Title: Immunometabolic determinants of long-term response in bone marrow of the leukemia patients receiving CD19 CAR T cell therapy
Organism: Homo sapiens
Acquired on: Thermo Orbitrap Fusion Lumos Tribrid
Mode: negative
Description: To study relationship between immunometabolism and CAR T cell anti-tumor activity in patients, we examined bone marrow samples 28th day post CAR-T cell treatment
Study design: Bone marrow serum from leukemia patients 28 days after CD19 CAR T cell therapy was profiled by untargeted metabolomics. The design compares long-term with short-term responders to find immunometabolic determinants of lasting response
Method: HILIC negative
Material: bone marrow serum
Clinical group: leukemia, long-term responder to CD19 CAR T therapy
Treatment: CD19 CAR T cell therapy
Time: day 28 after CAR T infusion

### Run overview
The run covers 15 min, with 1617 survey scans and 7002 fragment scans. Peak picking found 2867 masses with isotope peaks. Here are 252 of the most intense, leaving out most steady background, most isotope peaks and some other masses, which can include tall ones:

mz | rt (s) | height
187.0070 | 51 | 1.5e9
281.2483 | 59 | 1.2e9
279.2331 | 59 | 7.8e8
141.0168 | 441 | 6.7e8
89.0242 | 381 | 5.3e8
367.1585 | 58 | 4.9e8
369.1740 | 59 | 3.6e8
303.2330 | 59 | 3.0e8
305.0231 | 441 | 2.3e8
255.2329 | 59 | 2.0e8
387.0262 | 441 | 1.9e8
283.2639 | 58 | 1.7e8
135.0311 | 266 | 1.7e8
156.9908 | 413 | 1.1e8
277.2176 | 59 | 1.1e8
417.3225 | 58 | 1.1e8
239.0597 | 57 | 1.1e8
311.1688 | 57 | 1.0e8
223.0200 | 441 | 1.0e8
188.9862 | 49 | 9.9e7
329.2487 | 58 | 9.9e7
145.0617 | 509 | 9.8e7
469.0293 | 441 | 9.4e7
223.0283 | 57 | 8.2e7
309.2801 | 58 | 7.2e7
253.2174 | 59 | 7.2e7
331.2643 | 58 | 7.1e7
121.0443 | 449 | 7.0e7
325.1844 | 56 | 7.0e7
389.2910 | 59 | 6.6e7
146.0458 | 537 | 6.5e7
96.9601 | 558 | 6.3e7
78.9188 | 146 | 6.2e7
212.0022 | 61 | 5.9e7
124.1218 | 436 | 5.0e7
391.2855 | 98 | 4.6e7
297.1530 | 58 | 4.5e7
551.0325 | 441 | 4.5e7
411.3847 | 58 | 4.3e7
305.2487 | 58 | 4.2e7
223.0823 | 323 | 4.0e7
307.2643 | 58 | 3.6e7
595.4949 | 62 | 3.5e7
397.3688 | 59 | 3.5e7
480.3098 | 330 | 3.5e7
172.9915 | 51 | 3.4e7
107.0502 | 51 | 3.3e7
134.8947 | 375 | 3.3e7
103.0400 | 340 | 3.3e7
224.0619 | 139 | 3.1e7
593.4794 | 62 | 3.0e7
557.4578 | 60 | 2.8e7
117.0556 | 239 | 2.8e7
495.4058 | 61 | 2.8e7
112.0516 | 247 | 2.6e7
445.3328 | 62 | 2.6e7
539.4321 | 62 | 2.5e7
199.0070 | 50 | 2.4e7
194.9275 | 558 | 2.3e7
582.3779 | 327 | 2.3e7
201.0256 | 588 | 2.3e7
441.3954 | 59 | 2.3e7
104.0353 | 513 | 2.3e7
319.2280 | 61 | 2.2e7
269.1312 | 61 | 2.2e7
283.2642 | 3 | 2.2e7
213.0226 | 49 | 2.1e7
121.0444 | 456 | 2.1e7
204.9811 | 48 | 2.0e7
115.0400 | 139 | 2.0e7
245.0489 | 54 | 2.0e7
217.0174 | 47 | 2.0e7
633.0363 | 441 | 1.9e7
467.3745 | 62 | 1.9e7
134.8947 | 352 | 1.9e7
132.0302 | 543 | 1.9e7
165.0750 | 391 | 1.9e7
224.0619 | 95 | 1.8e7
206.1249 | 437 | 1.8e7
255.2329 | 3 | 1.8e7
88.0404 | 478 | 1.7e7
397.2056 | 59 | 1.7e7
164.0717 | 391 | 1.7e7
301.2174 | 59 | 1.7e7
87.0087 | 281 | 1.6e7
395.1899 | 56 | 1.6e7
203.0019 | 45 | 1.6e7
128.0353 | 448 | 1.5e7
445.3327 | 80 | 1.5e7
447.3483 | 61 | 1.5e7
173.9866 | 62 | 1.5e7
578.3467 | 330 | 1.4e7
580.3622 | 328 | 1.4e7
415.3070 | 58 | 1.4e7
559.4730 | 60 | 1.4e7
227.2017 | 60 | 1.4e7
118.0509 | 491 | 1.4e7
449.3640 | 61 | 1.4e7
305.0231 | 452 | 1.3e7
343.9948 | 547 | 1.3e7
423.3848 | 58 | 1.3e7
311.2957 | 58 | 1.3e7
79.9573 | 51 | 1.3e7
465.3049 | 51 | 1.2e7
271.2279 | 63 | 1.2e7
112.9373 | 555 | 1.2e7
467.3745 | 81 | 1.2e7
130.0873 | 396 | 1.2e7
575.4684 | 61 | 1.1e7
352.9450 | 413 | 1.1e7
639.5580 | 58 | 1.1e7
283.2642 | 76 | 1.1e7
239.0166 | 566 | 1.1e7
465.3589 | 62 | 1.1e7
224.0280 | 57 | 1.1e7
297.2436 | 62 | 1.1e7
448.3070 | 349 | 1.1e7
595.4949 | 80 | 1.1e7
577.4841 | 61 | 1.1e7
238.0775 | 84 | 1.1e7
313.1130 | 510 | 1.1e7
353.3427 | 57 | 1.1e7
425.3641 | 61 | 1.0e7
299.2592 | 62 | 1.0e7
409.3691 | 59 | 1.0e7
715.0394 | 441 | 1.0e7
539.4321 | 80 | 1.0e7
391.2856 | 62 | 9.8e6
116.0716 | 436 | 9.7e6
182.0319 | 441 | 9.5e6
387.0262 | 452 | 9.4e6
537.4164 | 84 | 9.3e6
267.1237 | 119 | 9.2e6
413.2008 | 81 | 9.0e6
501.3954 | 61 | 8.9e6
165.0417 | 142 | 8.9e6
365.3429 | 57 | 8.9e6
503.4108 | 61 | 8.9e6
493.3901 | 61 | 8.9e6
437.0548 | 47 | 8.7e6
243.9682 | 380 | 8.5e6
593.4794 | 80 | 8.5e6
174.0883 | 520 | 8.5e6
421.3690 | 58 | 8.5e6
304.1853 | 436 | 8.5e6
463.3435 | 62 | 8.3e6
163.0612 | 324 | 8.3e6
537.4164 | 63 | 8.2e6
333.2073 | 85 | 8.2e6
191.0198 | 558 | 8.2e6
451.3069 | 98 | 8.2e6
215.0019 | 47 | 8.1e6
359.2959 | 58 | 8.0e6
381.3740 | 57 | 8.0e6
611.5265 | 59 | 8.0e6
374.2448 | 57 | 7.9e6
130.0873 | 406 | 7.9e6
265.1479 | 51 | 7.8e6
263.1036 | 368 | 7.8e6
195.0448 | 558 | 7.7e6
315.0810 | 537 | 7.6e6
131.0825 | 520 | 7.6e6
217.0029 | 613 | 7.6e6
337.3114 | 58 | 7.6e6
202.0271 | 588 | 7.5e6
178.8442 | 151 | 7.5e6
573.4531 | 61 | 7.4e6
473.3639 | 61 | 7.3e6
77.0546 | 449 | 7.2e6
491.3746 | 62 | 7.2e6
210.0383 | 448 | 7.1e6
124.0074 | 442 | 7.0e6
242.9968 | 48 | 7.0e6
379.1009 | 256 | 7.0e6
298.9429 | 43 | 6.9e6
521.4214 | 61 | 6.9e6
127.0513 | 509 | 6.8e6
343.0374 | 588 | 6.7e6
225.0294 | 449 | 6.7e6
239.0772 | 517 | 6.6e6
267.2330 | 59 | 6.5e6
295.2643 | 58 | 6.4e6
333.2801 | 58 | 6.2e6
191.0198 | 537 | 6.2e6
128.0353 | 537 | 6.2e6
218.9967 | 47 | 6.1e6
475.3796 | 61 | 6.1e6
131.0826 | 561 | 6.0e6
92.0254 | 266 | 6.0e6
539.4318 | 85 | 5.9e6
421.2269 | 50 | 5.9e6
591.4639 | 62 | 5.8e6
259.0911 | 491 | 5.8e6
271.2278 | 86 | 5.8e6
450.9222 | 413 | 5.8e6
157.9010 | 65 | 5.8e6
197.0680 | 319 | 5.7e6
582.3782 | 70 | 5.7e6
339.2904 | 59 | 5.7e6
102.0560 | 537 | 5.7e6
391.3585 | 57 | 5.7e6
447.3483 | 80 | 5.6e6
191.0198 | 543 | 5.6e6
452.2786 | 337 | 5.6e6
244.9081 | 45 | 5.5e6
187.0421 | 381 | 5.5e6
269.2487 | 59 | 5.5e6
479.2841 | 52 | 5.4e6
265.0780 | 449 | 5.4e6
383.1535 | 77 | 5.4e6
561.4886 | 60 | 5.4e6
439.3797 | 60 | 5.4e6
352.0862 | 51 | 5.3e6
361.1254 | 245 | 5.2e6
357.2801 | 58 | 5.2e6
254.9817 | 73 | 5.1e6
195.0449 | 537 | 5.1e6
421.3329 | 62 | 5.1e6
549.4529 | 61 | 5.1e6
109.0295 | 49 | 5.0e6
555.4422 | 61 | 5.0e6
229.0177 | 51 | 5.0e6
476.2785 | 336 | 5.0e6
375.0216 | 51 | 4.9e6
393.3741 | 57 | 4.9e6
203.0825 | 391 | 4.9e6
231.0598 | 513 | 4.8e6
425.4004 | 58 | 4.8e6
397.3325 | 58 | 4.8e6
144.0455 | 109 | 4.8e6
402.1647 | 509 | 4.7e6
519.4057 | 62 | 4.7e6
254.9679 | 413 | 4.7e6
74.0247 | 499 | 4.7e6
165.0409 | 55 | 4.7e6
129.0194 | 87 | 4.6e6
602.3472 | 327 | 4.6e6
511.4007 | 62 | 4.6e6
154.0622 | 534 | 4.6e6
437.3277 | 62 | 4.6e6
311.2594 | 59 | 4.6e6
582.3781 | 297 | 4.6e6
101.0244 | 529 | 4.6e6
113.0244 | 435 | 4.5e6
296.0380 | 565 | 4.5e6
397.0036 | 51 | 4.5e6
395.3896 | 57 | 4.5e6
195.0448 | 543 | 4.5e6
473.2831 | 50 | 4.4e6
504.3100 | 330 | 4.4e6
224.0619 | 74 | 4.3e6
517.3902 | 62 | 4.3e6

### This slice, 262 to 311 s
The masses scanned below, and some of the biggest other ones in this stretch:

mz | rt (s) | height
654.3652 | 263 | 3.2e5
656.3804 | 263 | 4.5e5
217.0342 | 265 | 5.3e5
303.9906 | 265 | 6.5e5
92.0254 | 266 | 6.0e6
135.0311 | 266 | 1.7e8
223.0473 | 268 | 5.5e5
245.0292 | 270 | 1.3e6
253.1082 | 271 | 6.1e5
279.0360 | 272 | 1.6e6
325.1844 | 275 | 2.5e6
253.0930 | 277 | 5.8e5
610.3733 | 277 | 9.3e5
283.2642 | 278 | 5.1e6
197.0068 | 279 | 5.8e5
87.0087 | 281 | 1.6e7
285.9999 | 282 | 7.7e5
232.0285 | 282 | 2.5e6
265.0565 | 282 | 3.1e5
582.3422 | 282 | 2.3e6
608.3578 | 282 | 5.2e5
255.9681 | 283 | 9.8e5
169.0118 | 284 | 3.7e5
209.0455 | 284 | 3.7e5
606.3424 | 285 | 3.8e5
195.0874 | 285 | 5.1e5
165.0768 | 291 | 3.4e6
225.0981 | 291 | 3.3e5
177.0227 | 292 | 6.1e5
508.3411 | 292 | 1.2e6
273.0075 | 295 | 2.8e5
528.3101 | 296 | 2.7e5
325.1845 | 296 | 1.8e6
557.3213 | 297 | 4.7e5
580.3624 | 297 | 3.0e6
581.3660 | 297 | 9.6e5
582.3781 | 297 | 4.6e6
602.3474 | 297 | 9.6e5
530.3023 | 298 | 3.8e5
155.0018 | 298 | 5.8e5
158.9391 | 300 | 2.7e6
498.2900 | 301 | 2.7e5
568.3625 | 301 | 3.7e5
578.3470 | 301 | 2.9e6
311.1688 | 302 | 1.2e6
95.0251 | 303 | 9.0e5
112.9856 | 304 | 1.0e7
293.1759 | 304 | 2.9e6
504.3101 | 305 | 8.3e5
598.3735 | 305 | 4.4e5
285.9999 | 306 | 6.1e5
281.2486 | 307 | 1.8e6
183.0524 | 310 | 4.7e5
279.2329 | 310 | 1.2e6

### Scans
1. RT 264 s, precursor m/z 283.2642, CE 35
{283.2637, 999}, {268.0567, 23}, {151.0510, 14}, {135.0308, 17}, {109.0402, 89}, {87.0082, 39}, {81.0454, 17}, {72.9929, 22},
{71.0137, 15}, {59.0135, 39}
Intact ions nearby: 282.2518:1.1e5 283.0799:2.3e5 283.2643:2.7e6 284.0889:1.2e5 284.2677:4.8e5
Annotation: Ion C18H35O2-, likely [M-H]- of C18H36O2; structure open.

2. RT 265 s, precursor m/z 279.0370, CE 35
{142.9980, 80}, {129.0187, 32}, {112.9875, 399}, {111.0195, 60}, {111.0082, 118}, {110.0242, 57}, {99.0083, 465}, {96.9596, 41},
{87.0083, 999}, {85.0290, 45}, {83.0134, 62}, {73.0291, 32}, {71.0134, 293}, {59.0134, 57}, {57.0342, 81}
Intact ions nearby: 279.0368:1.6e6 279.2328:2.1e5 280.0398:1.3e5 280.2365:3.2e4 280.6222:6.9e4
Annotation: Ranked ion formulas (unconfirmed): C10H7N4O6-, score 0.85; C10H15O5S2-, score 0.14. If right, neutral C10H8N4O6, [M-H]-. If C10H7N4O6-: fragment formulas: 142.9980 C5H3O5-, 112.9875 C4HO4-, 111.0195 C4H3N2O2-, 111.0082 C5H3O3-, 110.0242 C5H4NO2-, 99.0083 C4H3O3-, 87.0083 C3H3O3-, 83.0134 C4H3O2-, 71.0134 C3H3O2-, 59.0134 C2H3O2-.

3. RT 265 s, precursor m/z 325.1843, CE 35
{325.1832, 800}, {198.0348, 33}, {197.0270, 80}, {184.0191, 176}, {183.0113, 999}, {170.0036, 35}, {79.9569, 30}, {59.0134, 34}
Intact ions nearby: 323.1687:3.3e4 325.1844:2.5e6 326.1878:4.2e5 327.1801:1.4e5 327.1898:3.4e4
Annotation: [M-H]- of C18H30O3S; a weak lead is 4-dodecan-6-ylbenzenesulfonic acid, CCCCCCC(CCCCC)c1ccc(S(=O)(=O)O)cc1 or something close to it. Class: Benzene and substituted derivatives.
Peak assignments:
183.0113 = C8H7O3S-
184.0191 = C8H8O3S-•
197.0270 = C9H9O3S-
325.1832 = precursor

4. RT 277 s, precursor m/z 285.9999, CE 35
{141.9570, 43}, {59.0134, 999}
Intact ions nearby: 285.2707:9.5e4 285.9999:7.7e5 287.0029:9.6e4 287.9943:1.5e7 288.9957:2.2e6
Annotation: Small ions: 59.0134 C2H3O2-. Ranked ion formulas (unconfirmed): C5H10N3O7P2-, score 0.09.

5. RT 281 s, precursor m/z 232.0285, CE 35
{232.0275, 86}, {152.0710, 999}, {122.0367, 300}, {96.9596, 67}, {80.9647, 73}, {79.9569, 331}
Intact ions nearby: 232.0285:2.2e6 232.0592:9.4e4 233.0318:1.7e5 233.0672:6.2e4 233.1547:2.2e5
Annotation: Ion C8H10NO5S-, likely [M-H]- of C8H11NO5S; structure open.
Structure candidates for C8H11NO5S [M-H]-, most likely first:
dopamine 4-O-sulfate, NCCc1ccc(OS(=O)(=O)O)c(O)c1 (0.08)
dopamine 3-O-sulfate, NCCc1ccc(O)c(OS(=O)(=O)O)c1 (0.08)
other (0.84)
Peak assignments:
80.9647 = HO3S-
96.9596 = HO4S-
122.0367 = C7H6O2-•
152.0710 = C8H10NO2- (loss of SO3)
232.0275 = precursor

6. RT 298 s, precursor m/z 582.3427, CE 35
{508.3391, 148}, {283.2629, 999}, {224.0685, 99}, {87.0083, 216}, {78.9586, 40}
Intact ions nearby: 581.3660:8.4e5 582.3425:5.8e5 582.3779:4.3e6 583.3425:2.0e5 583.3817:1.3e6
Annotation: Likely the lipid PC 18:0 (C26H52NO8P, [M+HCOO]-). The spectrum may be mixed.
Peak assignments:
78.9586 = O3P-
87.0083 = C3H3O3-
224.0685 = C7H15NO5P-
283.2629 = C18H35O2-
508.3391 = C25H51NO7P- (loss of C2H2O3)

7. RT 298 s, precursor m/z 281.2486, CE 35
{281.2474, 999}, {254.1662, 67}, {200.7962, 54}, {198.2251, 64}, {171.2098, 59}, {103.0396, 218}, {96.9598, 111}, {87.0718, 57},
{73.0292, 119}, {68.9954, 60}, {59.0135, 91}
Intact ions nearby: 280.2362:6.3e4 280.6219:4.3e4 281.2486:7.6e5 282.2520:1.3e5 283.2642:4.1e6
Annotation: Tentative composition C18H33O2-. This scan alone may not settle the call.

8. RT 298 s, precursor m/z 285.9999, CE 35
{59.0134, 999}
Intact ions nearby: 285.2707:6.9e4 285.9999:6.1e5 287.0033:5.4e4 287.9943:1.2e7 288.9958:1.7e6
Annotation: Small ions: 59.0134 C2H3O2-. Ranked ion formulas (unconfirmed): C6H10ClN3O6P-, score 0.09.

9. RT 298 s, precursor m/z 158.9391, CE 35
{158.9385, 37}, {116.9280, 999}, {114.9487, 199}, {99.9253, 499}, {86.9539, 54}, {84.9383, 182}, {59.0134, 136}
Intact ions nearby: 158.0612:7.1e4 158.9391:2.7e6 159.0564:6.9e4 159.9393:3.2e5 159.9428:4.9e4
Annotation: Reads as inorganic or metal-containing ion.

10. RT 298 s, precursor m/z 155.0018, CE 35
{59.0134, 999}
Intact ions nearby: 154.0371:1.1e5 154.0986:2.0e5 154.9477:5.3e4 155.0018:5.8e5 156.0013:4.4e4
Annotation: Tentative composition C3H7O5S-.
Peak assignments:
59.0134 = C2H3O2- (loss of CH4O3S)

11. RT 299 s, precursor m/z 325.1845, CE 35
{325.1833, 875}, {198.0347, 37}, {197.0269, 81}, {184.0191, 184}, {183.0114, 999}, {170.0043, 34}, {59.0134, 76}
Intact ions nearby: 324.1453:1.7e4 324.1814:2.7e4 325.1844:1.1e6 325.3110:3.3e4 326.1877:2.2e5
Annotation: [M-H]- of C18H30O3S; a weak lead is 4-dodecan-6-ylbenzenesulfonic acid, CCCCCCC(CCCCC)c1ccc(S(=O)(=O)O)cc1 or something close to it.
Peak assignments:
59.0134 = C2H3O2-
183.0114 = C8H7O3S-
184.0191 = C8H8O3S-•
197.0269 = C9H9O3S-
325.1833 = precursor

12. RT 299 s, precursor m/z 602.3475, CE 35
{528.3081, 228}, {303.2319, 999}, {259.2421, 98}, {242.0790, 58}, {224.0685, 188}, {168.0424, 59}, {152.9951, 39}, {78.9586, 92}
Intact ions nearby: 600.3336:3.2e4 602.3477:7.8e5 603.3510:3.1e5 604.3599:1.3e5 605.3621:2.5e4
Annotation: Likely the lipid LPC 20:4 (C28H50NO7P, [M+CH3COO]-).
Peak assignments:
78.9586 = O3P-
168.0424 = C4H11NO4P-
224.0685 = C7H15NO5P-
242.0790 = C7H17NO6P-
259.2421 = C19H31-
303.2319 = C20H31O2-
528.3081 = C27H47NO7P- (loss of C3H6O2)

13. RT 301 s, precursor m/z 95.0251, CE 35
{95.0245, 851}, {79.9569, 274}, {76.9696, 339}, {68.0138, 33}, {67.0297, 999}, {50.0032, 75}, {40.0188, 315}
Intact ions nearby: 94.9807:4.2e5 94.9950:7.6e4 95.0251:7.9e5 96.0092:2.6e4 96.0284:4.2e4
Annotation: Ion C4H3N2O-, likely [M-H]- of C4H4N2O; structure open.
Structure candidates for C4H4N2O [M-H]-, most likely first:
1H-imidazole-5-carbaldehyde, O=Cc1cnc[nH]1 (0.24)
2-Hydroxypyrazine, O=c1cncc[nH]1 (0.03)
other (0.73)
Peak assignments:
40.0188 = C2H2N- (loss of C2HNO)
50.0032 = C3N- (loss of CH3NO)
67.0297 = C3H3N2- (loss of CO)
95.0245 = precursor

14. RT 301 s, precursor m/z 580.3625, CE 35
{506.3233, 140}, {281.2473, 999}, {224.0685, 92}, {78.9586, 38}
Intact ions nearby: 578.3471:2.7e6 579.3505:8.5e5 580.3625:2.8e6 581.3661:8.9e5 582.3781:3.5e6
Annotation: The ion is C28H55NO9P-.
Peak assignments:
224.0685 = C7H15NO5P-
281.2473 = C18H33O2-
506.3233 = C25H49NO7P- (loss of C3H6O2)

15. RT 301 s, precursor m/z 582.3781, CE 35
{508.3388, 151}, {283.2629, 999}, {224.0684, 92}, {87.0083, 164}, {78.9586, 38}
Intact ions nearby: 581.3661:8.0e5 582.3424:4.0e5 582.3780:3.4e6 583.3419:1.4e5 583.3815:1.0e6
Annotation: Level 3: C26H54NO7P | [M+CH3COO]- | LPC 18:0 or isomer. Branching and the place of the chain on the backbone are not determined.
Peak assignments:
78.9586 = O3P-
224.0684 = C7H15NO5P-
283.2629 = C18H35O2-

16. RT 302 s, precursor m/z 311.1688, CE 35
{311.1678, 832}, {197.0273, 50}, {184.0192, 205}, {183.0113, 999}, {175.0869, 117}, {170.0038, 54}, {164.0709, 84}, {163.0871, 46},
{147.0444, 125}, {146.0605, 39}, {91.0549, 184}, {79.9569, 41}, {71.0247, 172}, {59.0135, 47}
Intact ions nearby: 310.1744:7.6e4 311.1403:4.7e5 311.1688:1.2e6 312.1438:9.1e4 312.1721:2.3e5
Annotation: Ion C17H27O3S-, likely [M-H]- of C17H28O3S; structure open.
Structure candidates for C17H28O3S [M-H]-, most likely first:
4-undecan-6-ylbenzenesulfonic acid, CCCCCC(CCCCC)c1ccc(S(=O)(=O)O)cc1 (0.04)
4-undecan-2-ylbenzenesulfonic acid, CCCCCCCCCC(C)c1ccc(S(=O)(=O)O)cc1 (0.04)
4-undecan-3-ylbenzenesulfonic acid, CCCCCCCCC(CC)c1ccc(S(=O)(=O)O)cc1 (0.03)
C11-LAS, CCCCCCC(CCCC)c1ccc(S(=O)(=O)O)cc1 (0.03)
other (0.86)
Peak assignments:
59.0135 = C2H3O2-
91.0549 = C7H7-
147.0444 = C9H7O2-
183.0113 = C8H7O3S-
184.0192 = C8H8O3S-•
197.0273 = C9H9O3S-
311.1678 = precursor

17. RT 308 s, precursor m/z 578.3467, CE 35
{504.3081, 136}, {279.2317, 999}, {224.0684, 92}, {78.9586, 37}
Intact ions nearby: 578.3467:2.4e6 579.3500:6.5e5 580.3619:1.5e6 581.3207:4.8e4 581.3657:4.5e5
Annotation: Tentative composition C28H53NO9P-. Class: Glycerophospholipids.
Peak assignments:
224.0684 = C7H15NO5P-
279.2317 = C18H31O2-
504.3081 = C25H47NO7P- (loss of C3H6O2)

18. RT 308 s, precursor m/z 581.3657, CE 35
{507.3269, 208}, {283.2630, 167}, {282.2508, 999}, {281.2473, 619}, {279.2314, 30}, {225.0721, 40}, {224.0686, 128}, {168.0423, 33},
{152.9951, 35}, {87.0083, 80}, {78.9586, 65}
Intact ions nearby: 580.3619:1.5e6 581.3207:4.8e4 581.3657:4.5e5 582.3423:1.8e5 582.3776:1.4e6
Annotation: The ion is C28H55NO9P-. What was isolated is the M+1 isotope of that ion.

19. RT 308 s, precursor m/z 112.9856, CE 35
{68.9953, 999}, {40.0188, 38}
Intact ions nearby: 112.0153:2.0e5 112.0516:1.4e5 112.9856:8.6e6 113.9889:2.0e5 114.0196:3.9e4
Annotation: [M-H]- of C2HF3O2; a weak lead is Trifluoroacetic acid, O=C(O)C(F)(F)F or something close to it.
Structure candidates for C2HF3O2 [M-H]-, most likely first:
Trifluoroacetic acid, O=C(O)C(F)(F)F (0.49)
other (0.51)
Peak assignments:
68.9953 = CF3- (loss of CO2)

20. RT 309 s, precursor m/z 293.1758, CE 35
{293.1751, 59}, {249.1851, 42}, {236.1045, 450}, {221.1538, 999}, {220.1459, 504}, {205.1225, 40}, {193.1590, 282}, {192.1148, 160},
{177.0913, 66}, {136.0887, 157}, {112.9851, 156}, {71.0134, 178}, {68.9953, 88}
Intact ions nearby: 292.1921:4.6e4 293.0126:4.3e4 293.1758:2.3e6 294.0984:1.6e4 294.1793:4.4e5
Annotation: [M-H]- of C17H26O4; probably CC(C)(C)C1=CC(O)(CCC(=O)O)C=C(C(C)(C)C)C1=O or a near isomer. Class: Prenol lipids.
Structure candidates for C17H26O4 [M-H]-, most likely first:
CC(C)(C)C1=CC(O)(CCC(=O)O)C=C(C(C)(C)C)C1=O (0.48)
other (0.52)
Peak assignments:
71.0134 = C3H3O2-
136.0887 = C9H12O-•
177.0913 = C11H13O2-
192.1148 = C12H16O2-•
193.1590 = C13H21O-
220.1459 = C14H20O2-•
221.1538 = C14H21O2- (loss of C3H4O2)
236.1045 = C13H16O4-•
249.1851 = C16H25O2- (loss of CO2)
293.1751 = precursor

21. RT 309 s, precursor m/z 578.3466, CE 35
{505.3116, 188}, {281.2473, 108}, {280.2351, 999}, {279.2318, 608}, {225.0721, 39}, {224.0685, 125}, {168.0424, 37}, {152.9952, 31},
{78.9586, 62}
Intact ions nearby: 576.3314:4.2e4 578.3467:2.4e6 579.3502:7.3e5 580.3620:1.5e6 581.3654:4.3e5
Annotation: Tentative composition C28H53NO9P-.

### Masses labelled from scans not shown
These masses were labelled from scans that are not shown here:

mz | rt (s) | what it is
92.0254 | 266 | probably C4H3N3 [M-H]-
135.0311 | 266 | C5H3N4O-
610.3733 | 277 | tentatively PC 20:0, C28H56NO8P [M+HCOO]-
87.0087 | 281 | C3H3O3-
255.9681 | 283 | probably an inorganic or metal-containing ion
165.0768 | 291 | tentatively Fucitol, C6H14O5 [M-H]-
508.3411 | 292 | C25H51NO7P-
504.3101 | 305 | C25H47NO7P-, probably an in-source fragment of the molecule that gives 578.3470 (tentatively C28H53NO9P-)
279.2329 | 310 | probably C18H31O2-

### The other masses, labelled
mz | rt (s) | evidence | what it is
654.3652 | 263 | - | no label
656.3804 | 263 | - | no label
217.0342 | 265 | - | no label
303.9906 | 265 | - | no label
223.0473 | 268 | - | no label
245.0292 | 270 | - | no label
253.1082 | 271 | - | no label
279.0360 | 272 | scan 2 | no label
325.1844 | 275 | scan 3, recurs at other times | tentatively 4-dodecan-6-ylbenzenesulfonic acid or an isomer, C18H30O3S [M-H]-, usually a lab contaminant (perhaps background, or a peak's tail)
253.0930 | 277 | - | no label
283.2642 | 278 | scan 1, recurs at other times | probably C18H36O2 [M-H]- (perhaps background, or a peak's tail)
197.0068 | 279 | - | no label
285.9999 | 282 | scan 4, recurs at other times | no label (perhaps background, or a peak's tail)
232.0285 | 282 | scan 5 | probably C8H11NO5S [M-H]-
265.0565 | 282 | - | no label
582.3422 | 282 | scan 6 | likely PC 18:0, C26H52NO8P [M+HCOO]- (the spectrum may be mixed)
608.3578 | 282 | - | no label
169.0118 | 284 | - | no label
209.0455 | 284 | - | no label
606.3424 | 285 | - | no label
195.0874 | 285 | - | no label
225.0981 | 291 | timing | probably [M+CH3COO]- of the molecule that gives 165.0768 (tentatively Fucitol)
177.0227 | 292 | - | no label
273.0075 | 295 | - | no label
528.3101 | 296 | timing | probably an in-source fragment of the molecule that gives 602.3474 (likely LPC 20:4)
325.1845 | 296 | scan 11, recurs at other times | tentatively 4-dodecan-6-ylbenzenesulfonic acid or an isomer, C18H30O3S [M-H]-, usually a lab contaminant (perhaps background, or a peak's tail)
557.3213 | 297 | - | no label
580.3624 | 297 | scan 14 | C28H55NO9P-
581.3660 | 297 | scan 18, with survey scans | probably an isotope peak of 580.3624
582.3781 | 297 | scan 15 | tentatively LPC 18:0 or an isomer, C26H54NO7P [M+CH3COO]-
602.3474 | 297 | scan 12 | likely LPC 20:4, C28H50NO7P [M+CH3COO]-
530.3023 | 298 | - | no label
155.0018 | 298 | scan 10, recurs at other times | tentatively C3H7O5S- (perhaps background, or a peak's tail)
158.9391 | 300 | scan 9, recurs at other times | probably an inorganic or metal-containing ion (perhaps background, or a peak's tail)
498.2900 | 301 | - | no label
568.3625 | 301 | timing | probably [M+HCOO]- of the molecule that gives 582.3781 (tentatively LPC 18:0 or an isomer)
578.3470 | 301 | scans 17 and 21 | tentatively C28H53NO9P-
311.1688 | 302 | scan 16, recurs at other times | probably C17H28O3S [M-H]- (perhaps background, or a peak's tail)
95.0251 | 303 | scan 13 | probably C4H4N2O [M-H]-
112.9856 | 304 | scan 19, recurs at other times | tentatively Trifluoroacetic acid or an isomer, C2HF3O2 [M-H]-, usually a lab contaminant (perhaps background, or a peak's tail)
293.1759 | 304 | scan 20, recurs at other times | likely CC(C)(C)C1=CC(O)(CCC(=O)O)C=C(C(C)(C)C)C1=O or an isomer, C17H26O4 [M-H]-, usually a lab contaminant (perhaps background, or a peak's tail)
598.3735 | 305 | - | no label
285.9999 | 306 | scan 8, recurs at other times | no label (perhaps background, or a peak's tail)
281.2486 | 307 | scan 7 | tentatively C18H33O2-
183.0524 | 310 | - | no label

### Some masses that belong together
- At 291 s, 2 masses probably come from one molecule, tentatively Fucitol (C6H14O5): 165.0768 [M-H]- and 225.0981 [M+CH3COO]-.
- At 297 s, 2 masses probably come from one molecule, likely LPC 20:4 (C28H50NO7P): 602.3474 [M+CH3COO]- and 528.3101 fragment.
- At 297 s, 2 masses probably come from one molecule, tentatively LPC 18:0 or an isomer (C26H54NO7P): 582.3781 [M+CH3COO]- and 568.3625 [M+HCOO]-.